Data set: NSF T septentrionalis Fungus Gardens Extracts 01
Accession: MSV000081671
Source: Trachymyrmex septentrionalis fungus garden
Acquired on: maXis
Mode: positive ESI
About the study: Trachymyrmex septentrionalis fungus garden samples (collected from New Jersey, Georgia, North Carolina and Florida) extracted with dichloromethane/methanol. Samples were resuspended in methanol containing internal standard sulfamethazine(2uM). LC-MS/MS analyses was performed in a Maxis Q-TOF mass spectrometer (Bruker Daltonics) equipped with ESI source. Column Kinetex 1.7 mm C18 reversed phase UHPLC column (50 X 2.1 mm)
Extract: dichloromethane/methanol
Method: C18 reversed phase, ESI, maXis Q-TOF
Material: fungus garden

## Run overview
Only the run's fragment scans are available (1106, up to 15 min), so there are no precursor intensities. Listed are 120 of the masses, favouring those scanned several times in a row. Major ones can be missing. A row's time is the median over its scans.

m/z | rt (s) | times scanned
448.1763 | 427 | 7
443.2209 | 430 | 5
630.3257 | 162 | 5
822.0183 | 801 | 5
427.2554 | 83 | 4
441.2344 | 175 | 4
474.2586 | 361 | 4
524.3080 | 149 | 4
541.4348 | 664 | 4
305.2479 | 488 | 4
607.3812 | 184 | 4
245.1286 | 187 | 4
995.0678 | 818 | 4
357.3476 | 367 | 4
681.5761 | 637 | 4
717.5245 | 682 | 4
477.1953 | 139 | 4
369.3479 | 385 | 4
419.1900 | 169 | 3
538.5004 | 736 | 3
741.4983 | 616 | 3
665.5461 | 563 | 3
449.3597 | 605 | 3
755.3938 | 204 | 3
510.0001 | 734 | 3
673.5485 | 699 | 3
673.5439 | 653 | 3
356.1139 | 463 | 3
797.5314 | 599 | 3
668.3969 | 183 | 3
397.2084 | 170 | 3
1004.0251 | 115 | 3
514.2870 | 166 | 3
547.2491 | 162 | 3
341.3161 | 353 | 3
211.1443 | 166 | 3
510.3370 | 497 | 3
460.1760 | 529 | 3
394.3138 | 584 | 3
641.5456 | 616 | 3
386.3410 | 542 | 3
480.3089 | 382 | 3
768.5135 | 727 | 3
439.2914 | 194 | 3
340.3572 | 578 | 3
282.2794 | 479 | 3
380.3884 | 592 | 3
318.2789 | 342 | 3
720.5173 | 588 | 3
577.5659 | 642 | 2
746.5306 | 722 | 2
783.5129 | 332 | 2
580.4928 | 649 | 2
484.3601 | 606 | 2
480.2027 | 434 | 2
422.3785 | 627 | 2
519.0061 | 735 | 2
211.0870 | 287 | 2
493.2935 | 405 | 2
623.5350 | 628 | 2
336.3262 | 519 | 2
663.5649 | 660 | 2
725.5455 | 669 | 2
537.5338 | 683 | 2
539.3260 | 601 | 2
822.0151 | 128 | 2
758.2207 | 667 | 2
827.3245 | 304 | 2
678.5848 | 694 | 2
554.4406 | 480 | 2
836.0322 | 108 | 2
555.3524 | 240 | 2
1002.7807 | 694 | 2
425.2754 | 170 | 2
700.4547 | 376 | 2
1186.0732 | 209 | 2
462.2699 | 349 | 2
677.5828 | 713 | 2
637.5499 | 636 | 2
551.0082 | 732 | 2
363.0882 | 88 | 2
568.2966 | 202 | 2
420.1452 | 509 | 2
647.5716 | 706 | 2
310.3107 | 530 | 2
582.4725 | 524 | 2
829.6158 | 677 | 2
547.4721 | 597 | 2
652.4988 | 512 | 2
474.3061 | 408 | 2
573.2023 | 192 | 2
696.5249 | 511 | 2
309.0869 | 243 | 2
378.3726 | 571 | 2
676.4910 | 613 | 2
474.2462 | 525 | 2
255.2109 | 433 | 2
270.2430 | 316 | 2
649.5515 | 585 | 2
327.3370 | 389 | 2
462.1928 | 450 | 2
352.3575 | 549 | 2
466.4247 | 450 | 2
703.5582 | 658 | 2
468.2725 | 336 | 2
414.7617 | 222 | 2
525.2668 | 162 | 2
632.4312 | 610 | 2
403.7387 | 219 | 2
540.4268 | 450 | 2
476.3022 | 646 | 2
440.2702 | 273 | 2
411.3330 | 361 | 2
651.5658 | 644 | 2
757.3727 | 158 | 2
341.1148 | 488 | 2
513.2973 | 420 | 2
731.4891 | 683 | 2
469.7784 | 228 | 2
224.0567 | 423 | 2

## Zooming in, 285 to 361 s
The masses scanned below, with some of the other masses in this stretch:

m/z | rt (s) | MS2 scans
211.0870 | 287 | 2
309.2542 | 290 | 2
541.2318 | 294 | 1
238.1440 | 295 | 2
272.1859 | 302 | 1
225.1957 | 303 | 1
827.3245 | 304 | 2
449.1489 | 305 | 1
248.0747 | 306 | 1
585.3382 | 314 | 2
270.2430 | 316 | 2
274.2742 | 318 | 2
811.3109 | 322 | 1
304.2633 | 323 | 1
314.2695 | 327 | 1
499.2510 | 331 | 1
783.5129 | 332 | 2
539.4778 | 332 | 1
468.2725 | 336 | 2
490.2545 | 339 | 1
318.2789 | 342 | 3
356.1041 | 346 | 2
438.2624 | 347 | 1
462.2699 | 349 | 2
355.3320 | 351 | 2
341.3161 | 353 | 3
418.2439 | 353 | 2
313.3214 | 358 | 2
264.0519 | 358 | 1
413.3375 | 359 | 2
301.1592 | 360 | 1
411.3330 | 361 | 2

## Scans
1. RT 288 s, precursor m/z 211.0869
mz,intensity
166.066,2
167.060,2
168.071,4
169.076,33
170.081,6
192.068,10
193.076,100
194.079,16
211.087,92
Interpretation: C13H10N2O, [M+H]+: 1-acetyl beta carboline or an isomer (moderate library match). CC(=O)c1nccc2c1[nH]c1ccccc12.
Assigned peaks: m/z 211.087 C13H11N2O+ (precursor); m/z 193.076 C13H9N2+ (H2O lost); m/z 169.076 C11H9N2+ (C2H2O lost); m/z 167.060 C11H7N2+ (C2H4O lost); m/z 166.066 C12H8N+ (CH3NO lost)

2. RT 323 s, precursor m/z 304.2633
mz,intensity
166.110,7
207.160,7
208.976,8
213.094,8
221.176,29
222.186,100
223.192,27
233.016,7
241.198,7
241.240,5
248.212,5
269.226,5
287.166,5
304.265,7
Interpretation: Likely formula C20H33NO ([M+H]+, ion C20H34NO+).
Candidates for C20H33NO [M+H]+, with the chance of each: 2,4-ditert-butyl-6-(cyclohexylamino)phenol, CC(C)(C)c1cc(NC2CCCCC2)c(O)c(C(C)(C)C)c1: 0.22; CC(C)(C)c1cc(NC2CCCCC2)cc(C(C)(C)C)c1O (in silico): 0.09; none of these: 0.69
Assigned peaks: m/z 304.265 C20H34NO+ (precursor); m/z 269.226 C20H29+ (H2O + NH3 lost); m/z 222.186 C14H24NO+ (C6H10 lost); m/z 221.176 C14H23NO+•

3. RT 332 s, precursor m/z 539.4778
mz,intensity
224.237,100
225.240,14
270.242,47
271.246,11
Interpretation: Composition C32H63N2O4+; not identified further.
Candidates for C16H31NO2 [2M+H]+, with the chance of each: 2-aminohexadec-9-enoic acid, CCCCCCC=CCCCCCCC(N)C(=O)O: 0.19; 6-decylpiperidine-2-carboxylic acid, CCCCCCCCCCC1CCCC(C(=O)O)N1: 0.10; 1-aminocyclopentadecane-1-carboxylic acid, NC1(C(=O)O)CCCCCCCCCCCCCC1: 0.06; CCCCCCCCCCCC1CCC(C(=O)O)N1 (in silico): 0.03; none of these: 0.62
Assigned peaks: m/z 270.242 C16H32NO2+; m/z 224.237 C15H30N+

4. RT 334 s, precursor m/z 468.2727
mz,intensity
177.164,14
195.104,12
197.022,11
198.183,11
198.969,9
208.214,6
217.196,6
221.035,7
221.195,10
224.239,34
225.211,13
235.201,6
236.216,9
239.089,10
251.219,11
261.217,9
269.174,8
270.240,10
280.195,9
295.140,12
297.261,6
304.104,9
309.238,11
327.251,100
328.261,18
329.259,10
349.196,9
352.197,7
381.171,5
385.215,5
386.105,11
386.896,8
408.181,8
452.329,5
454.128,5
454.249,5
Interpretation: Best ion formula, uncertain: C21H43NO8P+. This scan alone may not settle the call.

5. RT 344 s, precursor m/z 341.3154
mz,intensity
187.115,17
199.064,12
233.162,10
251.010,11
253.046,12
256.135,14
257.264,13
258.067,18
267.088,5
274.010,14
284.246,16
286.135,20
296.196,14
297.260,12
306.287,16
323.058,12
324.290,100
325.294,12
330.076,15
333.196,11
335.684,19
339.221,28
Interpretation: Best ion formula, uncertain: C20H41N2O2+. Some main peaks are unassigned, so the spectrum may be mixed.

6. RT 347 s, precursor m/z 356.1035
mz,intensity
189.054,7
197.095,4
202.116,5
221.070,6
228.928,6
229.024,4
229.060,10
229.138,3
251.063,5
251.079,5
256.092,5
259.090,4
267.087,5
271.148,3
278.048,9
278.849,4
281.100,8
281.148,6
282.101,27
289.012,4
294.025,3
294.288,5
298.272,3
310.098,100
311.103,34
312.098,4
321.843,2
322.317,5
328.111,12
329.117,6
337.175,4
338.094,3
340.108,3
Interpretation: Tentatively Pityriacitrin B, O=C(O)c1cc2c([nH]c3ccccc32)c(C(=O)c2c[nH]c3ccccc23)n1 (C21H13N3O3, [M+H]+). This scan alone may not settle the call.
Candidates for C21H13N3O3 [M+H]+, with the chance of each: Pityriacitrin B, O=C(O)c1cc2c([nH]c3ccccc32)c(C(=O)c2c[nH]c3ccccc23)n1: 0.63; none of these: 0.37
Assigned peaks: m/z 310.098 C20H12N3O+ (CH2O2 lost); m/z 282.101 C19H12N3+ (C2H2O3 lost); m/z 229.060 C12H9N2O3+; m/z 221.070 C14H9N2O+; m/z 189.054 C11H9O3+

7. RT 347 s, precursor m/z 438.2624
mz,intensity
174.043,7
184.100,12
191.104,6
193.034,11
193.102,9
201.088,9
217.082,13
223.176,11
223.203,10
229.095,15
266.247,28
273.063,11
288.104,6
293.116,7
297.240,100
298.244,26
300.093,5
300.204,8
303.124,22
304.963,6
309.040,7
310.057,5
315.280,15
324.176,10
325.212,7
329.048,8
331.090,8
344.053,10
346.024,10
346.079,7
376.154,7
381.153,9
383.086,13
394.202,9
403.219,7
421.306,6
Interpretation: Level 3: LPE 15:1 | C20H40NO7P | [M+H]+. The chain is known only by its carbons and double bonds.
Assigned peaks: m/z 266.247 C17H32NO+; m/z 217.082 C6H18O6P+; m/z 201.088 C6H18O5P+; m/z 193.102 C15H13+

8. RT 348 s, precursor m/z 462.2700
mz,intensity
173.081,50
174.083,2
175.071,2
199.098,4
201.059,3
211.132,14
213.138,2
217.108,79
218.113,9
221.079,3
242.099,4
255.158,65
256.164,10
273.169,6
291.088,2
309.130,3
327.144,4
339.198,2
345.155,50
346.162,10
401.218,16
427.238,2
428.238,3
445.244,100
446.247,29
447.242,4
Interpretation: Likely formula C22H36O9 ([M+NH4]+, ion C22H40NO9+). Likely class: Carboxylic acids and derivatives.
Assigned peaks: m/z 445.244 C22H37O9+ (NH3 lost); m/z 401.218 C20H33O8+ (C2H7NO lost); m/z 345.155 C16H25O8+; m/z 273.169 C14H25O5+; m/z 255.158 C14H23O4+; m/z 217.108 C10H17O5+; m/z 173.081 C8H13O4+

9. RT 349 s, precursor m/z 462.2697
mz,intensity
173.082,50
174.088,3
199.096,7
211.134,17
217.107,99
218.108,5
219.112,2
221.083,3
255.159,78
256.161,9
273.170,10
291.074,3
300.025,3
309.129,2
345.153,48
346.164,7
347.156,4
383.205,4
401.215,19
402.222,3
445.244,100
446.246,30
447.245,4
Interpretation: Likely formula C22H36O9 ([M+NH4]+, ion C22H40NO9+). Likely class: Carboxylic acids and derivatives.
Assigned peaks: m/z 445.244 C22H37O9+ (NH3 lost); m/z 401.215 C20H33O8+ (C2H7NO lost); m/z 346.164 C19H24NO5+; m/z 345.153 C16H25O8+; m/z 273.170 C14H25O5+; m/z 255.159 C14H23O4+; m/z 217.107 C10H17O5+; m/z 211.134 C12H19O3+; m/z 199.096 C10H15O4+; m/z 173.082 C8H13O4+

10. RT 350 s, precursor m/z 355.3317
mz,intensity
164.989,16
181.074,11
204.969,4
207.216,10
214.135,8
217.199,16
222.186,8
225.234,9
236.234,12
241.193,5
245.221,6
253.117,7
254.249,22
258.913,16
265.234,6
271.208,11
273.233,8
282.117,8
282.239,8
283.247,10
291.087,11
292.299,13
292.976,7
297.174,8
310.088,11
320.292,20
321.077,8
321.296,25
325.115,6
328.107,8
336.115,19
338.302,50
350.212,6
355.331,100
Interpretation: Best ion formula, uncertain: C21H43N2O2+. This scan alone may not settle the call.

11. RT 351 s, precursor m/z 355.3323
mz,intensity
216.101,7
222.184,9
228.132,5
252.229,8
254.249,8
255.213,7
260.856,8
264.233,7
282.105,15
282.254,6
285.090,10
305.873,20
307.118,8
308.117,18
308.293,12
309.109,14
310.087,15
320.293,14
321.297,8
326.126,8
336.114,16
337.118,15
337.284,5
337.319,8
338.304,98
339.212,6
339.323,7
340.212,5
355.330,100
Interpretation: Best ion formula, uncertain: C21H43N2O2+.
Assigned peaks: m/z 355.330 C21H43N2O2+ (precursor); m/z 338.304 C21H40NO2+ (NH3 lost); m/z 320.293 C21H38NO+ (H2O + NH3 lost); m/z 308.293 C20H38NO+ (CH5NO lost)

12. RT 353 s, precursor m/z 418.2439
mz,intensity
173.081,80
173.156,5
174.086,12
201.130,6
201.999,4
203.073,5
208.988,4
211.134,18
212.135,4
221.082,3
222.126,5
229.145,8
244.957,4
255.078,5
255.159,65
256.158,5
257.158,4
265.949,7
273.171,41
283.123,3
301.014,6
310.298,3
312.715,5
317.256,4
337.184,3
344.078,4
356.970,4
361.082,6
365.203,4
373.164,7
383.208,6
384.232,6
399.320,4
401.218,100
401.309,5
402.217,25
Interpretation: Best ion formula, uncertain: C20H36NO8+. This scan alone may not settle the call.
Assigned peaks: m/z 401.218 C20H33O8+ (NH3 lost); m/z 273.171 C14H25O5+; m/z 255.159 C14H23O4+; m/z 201.999 C6H4NO7+; m/z 173.081 C8H13O4+

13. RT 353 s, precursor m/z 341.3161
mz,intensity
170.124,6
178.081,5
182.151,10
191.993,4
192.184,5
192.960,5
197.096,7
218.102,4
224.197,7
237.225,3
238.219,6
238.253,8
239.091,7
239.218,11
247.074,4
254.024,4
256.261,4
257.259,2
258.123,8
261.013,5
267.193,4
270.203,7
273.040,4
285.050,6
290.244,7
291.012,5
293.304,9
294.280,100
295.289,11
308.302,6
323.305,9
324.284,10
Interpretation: Composition C20H41N2O2+; not identified further.
Assigned peaks: m/z 323.305 C20H39N2O+ (H2O lost); m/z 294.280 C19H36NO+ (CH5NO lost); m/z 238.253 C16H32N+

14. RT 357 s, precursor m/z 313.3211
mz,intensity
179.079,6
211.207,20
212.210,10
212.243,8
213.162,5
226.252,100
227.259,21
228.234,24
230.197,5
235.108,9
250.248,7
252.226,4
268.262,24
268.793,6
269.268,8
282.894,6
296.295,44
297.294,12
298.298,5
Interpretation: Composition C19H41N2O+; not identified further.
Candidates for C19H37NO [M+NH4]+, with the chance of each: 2-methyl-N-pentadecylprop-2-enamide, C=C(C)C(=O)NCCCCCCCCCCCCCCC: 0.14; none of these: 0.86
Assigned peaks: m/z 296.295 C19H38NO+ (NH3 lost); m/z 226.252 C15H32N+ (C4H9NO lost)

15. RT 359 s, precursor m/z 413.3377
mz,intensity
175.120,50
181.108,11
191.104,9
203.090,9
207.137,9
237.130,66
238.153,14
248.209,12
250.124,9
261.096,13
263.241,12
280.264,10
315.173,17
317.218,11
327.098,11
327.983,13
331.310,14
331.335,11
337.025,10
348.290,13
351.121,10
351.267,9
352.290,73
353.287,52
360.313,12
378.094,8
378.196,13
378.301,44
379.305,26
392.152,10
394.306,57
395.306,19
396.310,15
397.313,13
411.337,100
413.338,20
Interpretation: Composition C23H45N2O4+; not identified further. This scan alone may not settle the call. Some main peaks are unassigned, so the spectrum may be mixed.

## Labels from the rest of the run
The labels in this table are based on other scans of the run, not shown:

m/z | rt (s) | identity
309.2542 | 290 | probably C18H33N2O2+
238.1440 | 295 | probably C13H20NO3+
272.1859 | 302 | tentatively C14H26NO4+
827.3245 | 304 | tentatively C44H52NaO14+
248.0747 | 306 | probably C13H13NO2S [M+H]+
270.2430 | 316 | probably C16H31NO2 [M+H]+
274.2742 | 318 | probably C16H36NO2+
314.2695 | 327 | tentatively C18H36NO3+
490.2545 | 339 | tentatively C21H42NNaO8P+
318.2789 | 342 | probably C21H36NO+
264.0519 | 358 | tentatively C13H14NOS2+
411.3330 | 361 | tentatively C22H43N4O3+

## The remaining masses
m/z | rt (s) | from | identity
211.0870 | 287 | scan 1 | tentatively 1-acetyl beta carboline or an isomer, C13H10N2O [M+H]+
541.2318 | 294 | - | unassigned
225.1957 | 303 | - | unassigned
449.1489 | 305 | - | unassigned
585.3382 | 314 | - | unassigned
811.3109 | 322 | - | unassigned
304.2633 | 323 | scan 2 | probably C20H33NO [M+H]+
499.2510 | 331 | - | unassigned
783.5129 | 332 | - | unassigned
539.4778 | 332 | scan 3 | C32H63N2O4+
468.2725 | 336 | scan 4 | tentatively C21H43NO8P+
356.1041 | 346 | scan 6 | tentatively Pityriacitrin B, C21H13N3O3 [M+H]+
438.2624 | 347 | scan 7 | LPE 15:1, C20H40NO7P [M+H]+
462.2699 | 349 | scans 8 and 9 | probably C22H36O9 [M+NH4]+
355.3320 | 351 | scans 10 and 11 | tentatively C21H43N2O2+
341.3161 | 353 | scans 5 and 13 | tentatively C20H41N2O2+ (the spectrum may be mixed)
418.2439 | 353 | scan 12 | tentatively C20H36NO8+
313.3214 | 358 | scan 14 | C19H41N2O+
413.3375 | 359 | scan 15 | probably C23H45N2O4+ (the spectrum may be mixed)
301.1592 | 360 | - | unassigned